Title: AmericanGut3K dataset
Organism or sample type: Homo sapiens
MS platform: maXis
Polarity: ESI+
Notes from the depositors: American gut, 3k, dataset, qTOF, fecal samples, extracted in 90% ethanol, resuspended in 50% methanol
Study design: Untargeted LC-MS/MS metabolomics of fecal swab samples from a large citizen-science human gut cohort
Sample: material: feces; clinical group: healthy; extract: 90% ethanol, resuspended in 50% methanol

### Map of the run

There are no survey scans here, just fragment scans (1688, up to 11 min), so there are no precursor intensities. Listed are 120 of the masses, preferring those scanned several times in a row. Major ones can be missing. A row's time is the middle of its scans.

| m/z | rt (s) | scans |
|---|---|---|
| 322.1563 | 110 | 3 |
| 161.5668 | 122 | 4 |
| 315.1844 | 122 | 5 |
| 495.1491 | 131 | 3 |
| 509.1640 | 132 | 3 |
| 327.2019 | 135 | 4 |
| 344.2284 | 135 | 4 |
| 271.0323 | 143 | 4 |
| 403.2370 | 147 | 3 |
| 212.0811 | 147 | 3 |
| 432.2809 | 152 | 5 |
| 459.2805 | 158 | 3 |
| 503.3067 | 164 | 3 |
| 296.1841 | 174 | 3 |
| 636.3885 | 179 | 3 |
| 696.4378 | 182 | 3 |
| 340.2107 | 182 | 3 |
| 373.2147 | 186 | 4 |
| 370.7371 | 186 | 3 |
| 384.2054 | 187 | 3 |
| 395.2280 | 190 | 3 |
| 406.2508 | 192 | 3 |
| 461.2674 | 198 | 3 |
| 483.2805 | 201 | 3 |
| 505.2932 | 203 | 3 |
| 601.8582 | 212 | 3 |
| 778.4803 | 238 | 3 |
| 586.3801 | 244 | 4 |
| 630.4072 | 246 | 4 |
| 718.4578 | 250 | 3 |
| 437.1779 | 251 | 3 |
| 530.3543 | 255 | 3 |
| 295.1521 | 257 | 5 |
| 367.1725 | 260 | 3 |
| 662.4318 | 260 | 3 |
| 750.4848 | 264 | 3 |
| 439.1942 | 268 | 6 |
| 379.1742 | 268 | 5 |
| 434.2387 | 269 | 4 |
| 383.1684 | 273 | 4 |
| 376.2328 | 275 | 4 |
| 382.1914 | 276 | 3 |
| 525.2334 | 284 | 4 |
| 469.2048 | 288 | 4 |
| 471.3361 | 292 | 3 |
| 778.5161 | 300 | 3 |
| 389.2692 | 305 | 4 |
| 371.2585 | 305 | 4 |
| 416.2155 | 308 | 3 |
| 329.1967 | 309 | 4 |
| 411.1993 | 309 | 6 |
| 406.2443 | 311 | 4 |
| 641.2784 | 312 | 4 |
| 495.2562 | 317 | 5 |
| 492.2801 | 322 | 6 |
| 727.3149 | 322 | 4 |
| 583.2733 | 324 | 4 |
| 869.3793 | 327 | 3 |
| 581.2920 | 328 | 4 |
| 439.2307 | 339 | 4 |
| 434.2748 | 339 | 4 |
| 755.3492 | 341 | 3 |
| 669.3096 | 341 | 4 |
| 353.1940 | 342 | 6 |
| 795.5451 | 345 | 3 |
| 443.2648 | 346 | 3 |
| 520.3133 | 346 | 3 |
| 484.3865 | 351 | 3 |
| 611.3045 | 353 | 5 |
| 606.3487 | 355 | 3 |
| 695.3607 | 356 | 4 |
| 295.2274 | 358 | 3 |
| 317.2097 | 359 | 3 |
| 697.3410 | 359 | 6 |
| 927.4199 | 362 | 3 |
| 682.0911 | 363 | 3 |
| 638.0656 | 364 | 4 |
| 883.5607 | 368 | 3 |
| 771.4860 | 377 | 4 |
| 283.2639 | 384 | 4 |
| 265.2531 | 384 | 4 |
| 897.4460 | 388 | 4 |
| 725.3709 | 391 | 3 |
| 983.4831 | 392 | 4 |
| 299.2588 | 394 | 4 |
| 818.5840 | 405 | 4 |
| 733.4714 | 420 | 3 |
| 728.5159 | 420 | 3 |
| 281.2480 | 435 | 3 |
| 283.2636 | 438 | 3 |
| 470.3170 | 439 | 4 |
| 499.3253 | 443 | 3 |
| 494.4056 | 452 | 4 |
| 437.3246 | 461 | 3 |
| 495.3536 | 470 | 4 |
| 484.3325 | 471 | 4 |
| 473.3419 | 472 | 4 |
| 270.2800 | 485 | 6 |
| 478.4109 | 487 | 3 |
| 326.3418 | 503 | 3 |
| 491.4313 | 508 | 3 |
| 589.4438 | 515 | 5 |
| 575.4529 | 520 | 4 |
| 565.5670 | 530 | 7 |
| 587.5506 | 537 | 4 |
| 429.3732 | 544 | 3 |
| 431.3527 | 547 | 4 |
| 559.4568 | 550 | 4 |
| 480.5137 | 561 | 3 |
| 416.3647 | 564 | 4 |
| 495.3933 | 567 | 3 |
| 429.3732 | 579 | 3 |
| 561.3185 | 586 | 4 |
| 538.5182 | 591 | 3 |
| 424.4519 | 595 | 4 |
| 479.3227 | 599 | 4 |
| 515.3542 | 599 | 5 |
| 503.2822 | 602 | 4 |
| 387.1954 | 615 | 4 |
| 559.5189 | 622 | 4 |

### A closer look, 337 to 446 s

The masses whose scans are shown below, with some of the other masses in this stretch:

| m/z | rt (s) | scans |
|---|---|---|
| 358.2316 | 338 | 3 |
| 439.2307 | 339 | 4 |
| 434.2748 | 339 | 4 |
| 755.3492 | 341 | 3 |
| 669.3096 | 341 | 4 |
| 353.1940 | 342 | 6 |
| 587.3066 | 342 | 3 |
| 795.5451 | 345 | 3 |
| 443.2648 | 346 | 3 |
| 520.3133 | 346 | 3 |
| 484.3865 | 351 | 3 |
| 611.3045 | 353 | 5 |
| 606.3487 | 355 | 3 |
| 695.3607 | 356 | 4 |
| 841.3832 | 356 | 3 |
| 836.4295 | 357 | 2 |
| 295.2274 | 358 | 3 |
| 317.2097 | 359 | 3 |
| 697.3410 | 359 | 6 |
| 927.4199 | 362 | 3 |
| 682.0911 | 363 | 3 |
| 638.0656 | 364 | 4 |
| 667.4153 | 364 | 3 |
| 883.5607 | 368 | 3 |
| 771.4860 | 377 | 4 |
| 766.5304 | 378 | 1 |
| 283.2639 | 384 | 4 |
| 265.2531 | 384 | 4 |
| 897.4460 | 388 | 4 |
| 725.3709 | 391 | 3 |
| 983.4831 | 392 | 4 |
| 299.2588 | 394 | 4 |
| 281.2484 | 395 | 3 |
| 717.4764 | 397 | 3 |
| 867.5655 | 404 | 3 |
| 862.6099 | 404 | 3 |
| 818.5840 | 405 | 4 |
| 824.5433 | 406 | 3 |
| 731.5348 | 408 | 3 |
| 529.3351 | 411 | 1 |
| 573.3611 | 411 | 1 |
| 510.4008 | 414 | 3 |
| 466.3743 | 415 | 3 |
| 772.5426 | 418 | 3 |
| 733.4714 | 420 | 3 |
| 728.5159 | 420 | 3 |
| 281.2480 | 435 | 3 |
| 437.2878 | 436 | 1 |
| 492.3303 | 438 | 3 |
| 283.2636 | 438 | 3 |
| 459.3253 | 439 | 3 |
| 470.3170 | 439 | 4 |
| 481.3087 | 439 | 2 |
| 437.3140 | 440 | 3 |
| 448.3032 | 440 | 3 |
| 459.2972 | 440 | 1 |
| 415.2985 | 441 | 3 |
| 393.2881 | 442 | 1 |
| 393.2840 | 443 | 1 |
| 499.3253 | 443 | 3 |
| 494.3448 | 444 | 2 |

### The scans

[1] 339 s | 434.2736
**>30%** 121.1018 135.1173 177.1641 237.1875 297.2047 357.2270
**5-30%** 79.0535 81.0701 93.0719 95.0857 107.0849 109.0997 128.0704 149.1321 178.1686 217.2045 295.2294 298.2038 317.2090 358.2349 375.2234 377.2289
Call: Likely formula C21H36O8 ([M+NH4]+, ion C21H40NO8+). (p = 0.96). Likely class: Carboxylic acids and derivatives.
Structure candidates for C21H36O8 [M+NH4]+, most likely first:
- [7-acetyloxy-4,4-bis(3-acetyloxypropyl)heptyl] acetate, CC(=O)OCCCC(CCCOC(C)=O)(CCCOC(C)=O)CCCOC(C)=O 7%
- [(2S,3S,4R)-2,3,4-triacetyloxytridecyl] acetate, CCCCCCCCCC(OC(C)=O)C(OC(C)=O)C(COC(C)=O)OC(C)=O 5%
- not listed 88%
Peaks:
- m/z 79.0535 C6H7+
- m/z 81.0701 C6H9+
- m/z 95.0857 C7H11+
- m/z 107.0849 C8H11+
- m/z 121.1018 C9H13+
- m/z 135.1173 C10H15+
- m/z 149.1321 C11H17+
- m/z 177.1641 C13H21+
- m/z 297.2047 C17H29O4+ loss of C4H11NO4
- m/z 317.2090 C20H29O3+
- m/z 357.2270 C19H33O6+ loss of C2H7NO2

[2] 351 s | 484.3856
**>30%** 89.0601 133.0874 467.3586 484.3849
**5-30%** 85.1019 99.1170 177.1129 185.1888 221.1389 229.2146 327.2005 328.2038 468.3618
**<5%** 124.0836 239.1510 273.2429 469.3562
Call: The ion is C24H54NO8+. (p = 0.99). Likely class: Organooxygen compounds.
Peaks:
- m/z 85.1019 C6H13+
- m/z 89.0601 C4H9O2+
- m/z 99.1170 C7H15+
- m/z 185.1888 C12H25O+
- m/z 221.1389 C10H21O5+
- m/z 229.2146 C14H29O2+
- m/z 327.2005 C14H31O8+ loss of C10H23N
- m/z 467.3586 C24H51O8+ loss of NH3
- m/z 484.3849 C24H54NO8+ precursor

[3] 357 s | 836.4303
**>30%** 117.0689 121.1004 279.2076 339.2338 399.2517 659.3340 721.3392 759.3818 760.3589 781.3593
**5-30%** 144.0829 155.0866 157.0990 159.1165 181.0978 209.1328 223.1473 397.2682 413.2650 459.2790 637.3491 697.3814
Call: Tentative composition C41H58N9O10+. Another ion of the same compound would help confirm this. (p = 0.72).
Peaks:
- m/z 117.0689 C9H9+
- m/z 121.1004 C9H13+
- m/z 159.1165 C12H15+
- m/z 181.0978 C9H13N2O2+
- m/z 209.1328 C16H17+
- m/z 223.1473 C17H19+
- m/z 279.2076 C16H27N2O2+
- m/z 339.2338 C12H31N6O5+
- m/z 721.3392 C38H49N4O10+ loss of C3H9N5
- m/z 759.3818 C39H51N8O8+ loss of C2H7NO2

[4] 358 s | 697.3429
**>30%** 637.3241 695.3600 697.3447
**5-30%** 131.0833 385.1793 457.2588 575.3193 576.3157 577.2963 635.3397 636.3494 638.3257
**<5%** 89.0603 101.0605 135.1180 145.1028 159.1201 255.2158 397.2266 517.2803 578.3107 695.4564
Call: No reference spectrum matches. Formula: undetermined. Fragments with one fitting formula: 101.0605 C5H9O2+, 89.0603 C4H9O2+.

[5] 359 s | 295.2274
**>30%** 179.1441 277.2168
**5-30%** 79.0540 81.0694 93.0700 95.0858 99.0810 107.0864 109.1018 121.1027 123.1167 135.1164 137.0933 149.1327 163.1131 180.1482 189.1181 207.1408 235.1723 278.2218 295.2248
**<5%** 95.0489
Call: Tentatively the lipid FA 18:3;O (C18H30O3, [M+H]+).

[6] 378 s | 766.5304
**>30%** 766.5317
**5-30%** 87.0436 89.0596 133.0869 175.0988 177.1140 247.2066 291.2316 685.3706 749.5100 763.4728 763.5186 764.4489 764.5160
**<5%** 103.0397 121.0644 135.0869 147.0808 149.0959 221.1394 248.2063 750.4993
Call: The ion is C39H76NO13+. (p = 0.93).
Peaks:
- m/z 87.0436 C4H7O2+
- m/z 89.0596 C4H9O2+
- m/z 103.0397 C4H7O3+
- m/z 121.0644 C8H9O+
- m/z 147.0808 C10H11O+
- m/z 149.0959 C10H13O+
- m/z 175.0988 C11H13NO+•
- m/z 221.1394 C13H19NO2+•
- m/z 247.2066 C17H27O+
- m/z 291.2316 C19H31O2+
- m/z 750.4993 C38H72NO13+ loss of CH4
- m/z 766.5317 C39H76NO13+ precursor

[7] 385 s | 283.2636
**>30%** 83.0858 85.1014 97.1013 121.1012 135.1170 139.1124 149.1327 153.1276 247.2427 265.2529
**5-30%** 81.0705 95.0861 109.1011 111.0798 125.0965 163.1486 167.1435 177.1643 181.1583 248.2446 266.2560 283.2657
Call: The ion is C18H35O2+. (p = 1.00).
Peaks:
- m/z 81.0705 C6H9+
- m/z 83.0858 C6H11+
- m/z 85.1014 C6H13+ loss of C12H22O2
- m/z 95.0861 C7H11+ loss of C11H24O2
- m/z 97.1013 C7H13+ loss of C11H22O2
- m/z 109.1011 C8H13+ loss of C10H22O2
- m/z 111.0798 C7H11O+ loss of C11H24O
- m/z 121.1012 C9H13+
- m/z 125.0965 C8H13O+ loss of C10H22O
- m/z 135.1170 C10H15+
- m/z 139.1124 C9H15O+ loss of C9H20O
- m/z 149.1327 C11H17+
- m/z 153.1276 C10H17O+ loss of C8H18O
- m/z 167.1435 C11H19O+ loss of C7H16O
- m/z 181.1583 C12H21O+ loss of C6H14O
- m/z 247.2427 C18H31+ loss of 2 H2O
- m/z 265.2529 C18H33O+ loss of H2O
- m/z 283.2657 C18H35O2+ precursor

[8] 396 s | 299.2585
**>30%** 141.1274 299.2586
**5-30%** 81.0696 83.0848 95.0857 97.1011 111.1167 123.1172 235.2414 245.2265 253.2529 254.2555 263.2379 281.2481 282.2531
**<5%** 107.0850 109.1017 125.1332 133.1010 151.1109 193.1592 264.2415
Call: The ion is C18H35O3+. (p = 1.00).
Peaks:
- m/z 81.0696 C6H9+
- m/z 83.0848 C6H11+
- m/z 95.0857 C7H11+
- m/z 97.1011 C7H13+
- m/z 107.0850 C8H11+
- m/z 109.1017 C8H13+ loss of C10H22O3
- m/z 111.1167 C8H15+ loss of C10H20O3
- m/z 123.1172 C9H15+ loss of C9H20O3
- m/z 125.1332 C9H17+ loss of C9H18O3
- m/z 141.1274 C9H17O+ loss of C9H18O2
- m/z 151.1109 C10H15O+
- m/z 235.2414 C17H31+ loss of CH2O2 + H2O
- m/z 245.2265 C18H29+ loss of 3 H2O
- m/z 253.2529 C17H33O+ loss of CH2O2
- m/z 263.2379 C18H31O+ loss of 2 H2O
- m/z 281.2481 C18H33O2+ loss of H2O
- m/z 299.2586 C18H35O3+ precursor

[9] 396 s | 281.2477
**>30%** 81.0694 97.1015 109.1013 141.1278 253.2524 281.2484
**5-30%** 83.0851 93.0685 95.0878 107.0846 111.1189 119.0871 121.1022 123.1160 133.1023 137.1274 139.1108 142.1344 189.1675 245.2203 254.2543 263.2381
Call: The ion is C18H33O2+. (p = 0.99).
Peaks:
- m/z 81.0694 C6H9+
- m/z 83.0851 C6H11+ loss of C12H22O2
- m/z 97.1015 C7H13+ loss of C11H20O2
- m/z 107.0846 C8H11+ loss of C10H22O2
- m/z 109.1013 C8H13+ loss of C10H20O2
- m/z 123.1160 C9H15+ loss of C9H18O2
- m/z 139.1108 C9H15O+ loss of C9H18O
- m/z 141.1278 C9H17O+ loss of C9H16O
- m/z 253.2524 C17H33O+ loss of CO
- m/z 263.2381 C18H31O+ loss of H2O
- m/z 281.2484 C18H33O2+ precursor

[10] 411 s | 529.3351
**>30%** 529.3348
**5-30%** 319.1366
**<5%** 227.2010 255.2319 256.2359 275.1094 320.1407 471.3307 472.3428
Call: Likely formula C26H50O9 ([M+Na]+, ion C26H50NaO9+). (p = 0.98).
Structure candidates for C26H50O9 [M+Na]+, most likely first:
- CCCCCCCCCCCCCC(=O)OCCOCCOCCOCCOCCOCC(=O)O (in silico) 21%
- not listed 79%
Peaks:
- m/z 227.2010 C14H27O2+
- m/z 255.2319 C16H31O2+
- m/z 275.1094 C10H20NaO7+
- m/z 529.3348 C26H50NaO9+ precursor

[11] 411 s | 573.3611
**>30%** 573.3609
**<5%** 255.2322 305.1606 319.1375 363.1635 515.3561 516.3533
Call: Likely formula C28H54O10 ([M+Na]+, ion C28H54NaO10+). (p = 0.94).
Structure candidates for C28H54O10 [M+Na]+, most likely first:
- CCCCCCCCCCCCCC(=O)OCCOCCOCCOCCOCCOCCOCC(=O)O (in silico) 22%
- not listed 78%
Peaks:
- m/z 255.2322 C16H31O2+
- m/z 305.1606 C14H25O7+
- m/z 573.3609 C28H54NaO10+ precursor

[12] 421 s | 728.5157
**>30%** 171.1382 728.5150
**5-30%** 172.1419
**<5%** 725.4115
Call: Likely formula C36H70O13 ([M+NH4]+, ion C36H74NO13+). (p = 0.98).
Structure candidates for C36H70O13 [M+NH4]+, most likely first:
- CCCCCCCC(=O)OCCOCCOCCOCCOCCOCCOCCOCCOCCOCCOC(=O)CCCCCCC 45%
- CCCCCCCC(=O)OCCOCCOCCOCCOCCOCCOCCOCCOCCOCCOC(=O)C(CC)CCCC 15%
- CCCCC(CC)C(=O)OCCOCCOCCOCCOCCOCCOCCOCCOCCOCCOC(=O)C(CC)CCCC 4%
- not listed 36%
Peaks:
- m/z 171.1382 C10H19O2+
- m/z 728.5150 C36H74NO13+ precursor

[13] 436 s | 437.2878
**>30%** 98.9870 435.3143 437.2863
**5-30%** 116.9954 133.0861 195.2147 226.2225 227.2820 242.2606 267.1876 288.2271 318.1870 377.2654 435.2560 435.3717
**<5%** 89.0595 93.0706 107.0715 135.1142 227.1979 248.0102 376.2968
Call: Tentative composition C23H42NaO6+. This scan alone may not settle the call.

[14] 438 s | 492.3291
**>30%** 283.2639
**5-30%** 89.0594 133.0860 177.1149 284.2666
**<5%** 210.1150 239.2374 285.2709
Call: Tentative composition C28H46NO6+. This scan alone may not settle the call. (p = 0.69).
Peaks:
- m/z 239.2374 C16H31O+
- m/z 283.2639 C18H35O2+

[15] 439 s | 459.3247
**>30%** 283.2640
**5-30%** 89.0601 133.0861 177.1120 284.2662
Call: Tentative composition C27H43N2O4+. This scan alone may not settle the call. (p = 0.54).
Peaks:
- m/z 283.2640 C18H35O2+ loss of C9H8N2O2

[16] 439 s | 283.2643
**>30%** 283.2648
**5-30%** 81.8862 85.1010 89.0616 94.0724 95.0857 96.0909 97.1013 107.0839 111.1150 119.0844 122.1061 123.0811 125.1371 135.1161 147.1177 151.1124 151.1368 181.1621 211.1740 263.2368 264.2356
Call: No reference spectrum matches. Formula: undetermined. Fragments with one fitting formula: 97.1013 C7H13+, 95.0857 C7H11+, 85.1010 C6H13+.

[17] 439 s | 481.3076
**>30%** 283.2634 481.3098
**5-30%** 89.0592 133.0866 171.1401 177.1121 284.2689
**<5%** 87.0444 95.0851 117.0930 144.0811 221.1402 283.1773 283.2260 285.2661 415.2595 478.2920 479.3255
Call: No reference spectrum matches. Formula: undetermined. Fragments with one fitting formula: 89.0592 C4H9O2+.

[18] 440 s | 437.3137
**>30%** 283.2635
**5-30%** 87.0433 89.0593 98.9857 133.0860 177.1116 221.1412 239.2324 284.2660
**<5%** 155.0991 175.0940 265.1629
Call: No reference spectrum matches. Formula: undetermined. Fragments with one fitting formula: 89.0593 C4H9O2+, 87.0433 C4H7O2+.

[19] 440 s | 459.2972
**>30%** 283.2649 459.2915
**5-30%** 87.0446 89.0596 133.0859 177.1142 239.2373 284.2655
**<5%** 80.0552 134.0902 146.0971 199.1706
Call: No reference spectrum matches. Formula: undetermined. Precursor loses C6H8O6 to 283.2649. Fragments with one fitting formula: 89.0596 C4H9O2+, 87.0446 C4H7O2+.

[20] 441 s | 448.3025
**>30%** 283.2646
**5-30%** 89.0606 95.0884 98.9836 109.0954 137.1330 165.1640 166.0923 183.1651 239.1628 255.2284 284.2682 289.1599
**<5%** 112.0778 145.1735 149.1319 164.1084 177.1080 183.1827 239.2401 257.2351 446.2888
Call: Tentative composition C26H42NO5+. This scan alone may not settle the call.

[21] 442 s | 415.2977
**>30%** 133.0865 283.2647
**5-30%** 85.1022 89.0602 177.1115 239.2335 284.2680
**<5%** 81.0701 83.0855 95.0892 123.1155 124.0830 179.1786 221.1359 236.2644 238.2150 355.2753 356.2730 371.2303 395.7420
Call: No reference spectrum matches. Formula: undetermined. Fragments with one fitting formula: 89.0602 C4H9O2+.

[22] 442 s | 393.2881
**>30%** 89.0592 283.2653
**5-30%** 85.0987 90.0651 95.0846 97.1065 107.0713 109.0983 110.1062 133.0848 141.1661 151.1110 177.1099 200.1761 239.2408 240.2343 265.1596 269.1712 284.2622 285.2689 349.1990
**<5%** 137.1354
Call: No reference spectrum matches. Formula: undetermined. Fragments with one fitting formula: 95.0846 C7H11+, 89.0592 C4H9O2+.

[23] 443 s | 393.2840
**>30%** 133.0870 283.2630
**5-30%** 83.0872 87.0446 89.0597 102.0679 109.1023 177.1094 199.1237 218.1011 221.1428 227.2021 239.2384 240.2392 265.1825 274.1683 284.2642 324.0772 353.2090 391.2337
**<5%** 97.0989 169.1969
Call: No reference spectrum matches. Formula: undetermined. Fragments with one fitting formula: 89.0597 C4H9O2+, 87.0446 C4H7O2+.

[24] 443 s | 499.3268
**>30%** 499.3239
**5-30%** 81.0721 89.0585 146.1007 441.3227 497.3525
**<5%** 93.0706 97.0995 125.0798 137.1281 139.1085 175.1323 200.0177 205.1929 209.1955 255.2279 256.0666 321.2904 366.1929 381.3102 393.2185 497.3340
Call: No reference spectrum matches. Formula: undetermined. Fragments with one fitting formula: 93.0706 C7H9+, 89.0585 C4H9O2+.

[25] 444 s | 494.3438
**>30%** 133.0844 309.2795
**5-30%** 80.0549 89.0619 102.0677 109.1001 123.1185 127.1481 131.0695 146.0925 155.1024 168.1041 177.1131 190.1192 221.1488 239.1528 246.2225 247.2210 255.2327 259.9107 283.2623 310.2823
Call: Tentative composition C28H48NO6+. This scan alone may not settle the call. (p = 0.61).
Peaks:
- m/z 109.1001 C8H13+
- m/z 127.1481 C9H19+
- m/z 131.0695 C6H11O3+
- m/z 246.2225 C17H28N+
- m/z 255.2327 C16H31O2+
- m/z 283.2623 C18H35O2+
- m/z 309.2795 C20H37O2+ loss of C8H11NO4

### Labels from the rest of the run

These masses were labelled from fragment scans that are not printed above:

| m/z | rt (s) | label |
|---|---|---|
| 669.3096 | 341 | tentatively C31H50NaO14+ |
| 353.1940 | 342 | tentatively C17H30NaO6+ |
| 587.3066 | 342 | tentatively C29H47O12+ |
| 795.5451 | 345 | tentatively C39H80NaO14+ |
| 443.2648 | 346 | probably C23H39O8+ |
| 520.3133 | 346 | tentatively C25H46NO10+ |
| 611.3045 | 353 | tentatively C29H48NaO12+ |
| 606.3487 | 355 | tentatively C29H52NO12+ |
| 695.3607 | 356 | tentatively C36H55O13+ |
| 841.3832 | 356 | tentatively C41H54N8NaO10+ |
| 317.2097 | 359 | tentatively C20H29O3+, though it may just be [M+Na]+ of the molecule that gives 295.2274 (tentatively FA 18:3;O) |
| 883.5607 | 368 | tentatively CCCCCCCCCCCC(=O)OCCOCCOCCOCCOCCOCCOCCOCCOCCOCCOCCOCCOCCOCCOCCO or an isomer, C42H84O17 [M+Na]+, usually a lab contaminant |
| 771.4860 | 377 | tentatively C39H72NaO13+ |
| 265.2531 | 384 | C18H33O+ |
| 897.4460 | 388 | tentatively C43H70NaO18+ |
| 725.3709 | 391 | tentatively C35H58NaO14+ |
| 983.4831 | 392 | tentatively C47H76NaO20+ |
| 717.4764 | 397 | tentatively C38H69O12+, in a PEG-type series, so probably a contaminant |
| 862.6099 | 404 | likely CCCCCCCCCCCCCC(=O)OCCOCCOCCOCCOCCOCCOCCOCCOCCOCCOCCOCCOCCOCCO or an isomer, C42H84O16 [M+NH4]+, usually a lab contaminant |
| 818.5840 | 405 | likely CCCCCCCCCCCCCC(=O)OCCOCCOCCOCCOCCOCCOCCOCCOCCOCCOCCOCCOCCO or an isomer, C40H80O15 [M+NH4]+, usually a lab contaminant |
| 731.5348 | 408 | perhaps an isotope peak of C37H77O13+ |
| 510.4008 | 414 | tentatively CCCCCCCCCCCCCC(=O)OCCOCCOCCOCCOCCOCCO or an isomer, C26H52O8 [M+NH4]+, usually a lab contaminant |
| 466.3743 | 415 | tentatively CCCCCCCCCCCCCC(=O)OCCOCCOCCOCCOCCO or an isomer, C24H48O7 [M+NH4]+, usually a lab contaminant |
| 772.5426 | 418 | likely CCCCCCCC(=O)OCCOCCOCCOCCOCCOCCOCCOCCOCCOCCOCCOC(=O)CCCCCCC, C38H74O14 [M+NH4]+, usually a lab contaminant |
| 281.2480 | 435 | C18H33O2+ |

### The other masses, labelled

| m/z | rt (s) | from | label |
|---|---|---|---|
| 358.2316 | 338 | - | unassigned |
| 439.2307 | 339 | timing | probably [M+Na]+ of the molecule that gives 434.2748 (C21H36O8) |
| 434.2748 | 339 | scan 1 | probably C21H36O8 [M+NH4]+ |
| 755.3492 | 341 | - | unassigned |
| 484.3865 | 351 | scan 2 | C24H54NO8+ |
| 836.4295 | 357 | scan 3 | tentatively C41H58N9O10+ |
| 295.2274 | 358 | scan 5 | tentatively FA 18:3;O, C18H30O3 [M+H]+ |
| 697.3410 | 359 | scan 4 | unassigned |
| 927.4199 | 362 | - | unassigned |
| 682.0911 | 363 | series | probably an ethoxylated polymer, one of a series 44.026 Da apart in neutral mass |
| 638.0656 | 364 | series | probably an ethoxylated polymer, one of a series 44.026 Da apart in neutral mass |
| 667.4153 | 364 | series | probably an ethoxylated polymer, one of a series 44.026 Da apart in neutral mass |
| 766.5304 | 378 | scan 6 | C39H76NO13+, in a PEG-type series, so probably a contaminant |
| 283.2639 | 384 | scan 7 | C18H35O2+ |
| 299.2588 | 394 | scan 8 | C18H35O3+ |
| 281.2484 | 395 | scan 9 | C18H33O2+ |
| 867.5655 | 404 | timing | probably [M+Na]+ of the molecule that gives 862.6099 (C42H84O16), usually a lab contaminant |
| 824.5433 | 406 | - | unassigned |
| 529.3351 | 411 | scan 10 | probably C26H50O9 [M+Na]+ |
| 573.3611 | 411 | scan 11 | probably C28H54O10 [M+Na]+ |
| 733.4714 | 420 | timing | probably [M+Na]+ of the molecule that gives 728.5159 (C36H70O13) |
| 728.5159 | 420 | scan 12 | probably C36H70O13 [M+NH4]+ |
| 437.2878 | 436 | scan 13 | tentatively C23H42NaO6+ |
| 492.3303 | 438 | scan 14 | tentatively C28H46NO6+ |
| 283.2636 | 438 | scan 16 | unassigned |
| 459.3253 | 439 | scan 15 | tentatively C27H43N2O4+ |
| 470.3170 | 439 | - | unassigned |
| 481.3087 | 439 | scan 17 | unassigned |
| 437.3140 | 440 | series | probably an ethoxylated polymer, one of a series 44.026 Da apart in neutral mass |
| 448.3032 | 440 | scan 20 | tentatively C26H42NO5+ |
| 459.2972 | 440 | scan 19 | unassigned |
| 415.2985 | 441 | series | probably an ethoxylated polymer, one of a series 44.026 Da apart in neutral mass |
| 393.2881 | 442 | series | probably an ethoxylated polymer, one of a series 44.026 Da apart in neutral mass |
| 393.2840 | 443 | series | probably an ethoxylated polymer, one of a series 44.026 Da apart in neutral mass |
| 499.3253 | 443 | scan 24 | unassigned |
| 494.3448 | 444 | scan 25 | tentatively C28H48NO6+ |

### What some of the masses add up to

- At 339 s, 2 masses probably come from one molecule, C21H36O8: 434.2748 [M+NH4]+ and 439.2307 [M+Na]+.
- At 404 s, 2 masses probably come from one molecule, likely CCCCCCCCCCCCCC(=O)OCCOCCOCCOCCOCCOCCOCCOCCOCCOCCOCCOCCOCCOCCO or an isomer (C42H84O16), usually a lab contaminant: 862.6099 [M+NH4]+ and 867.5655 [M+Na]+.
- At 420 s, 2 masses probably come from one molecule, C36H70O13: 728.5159 [M+NH4]+ and 733.4714 [M+Na]+.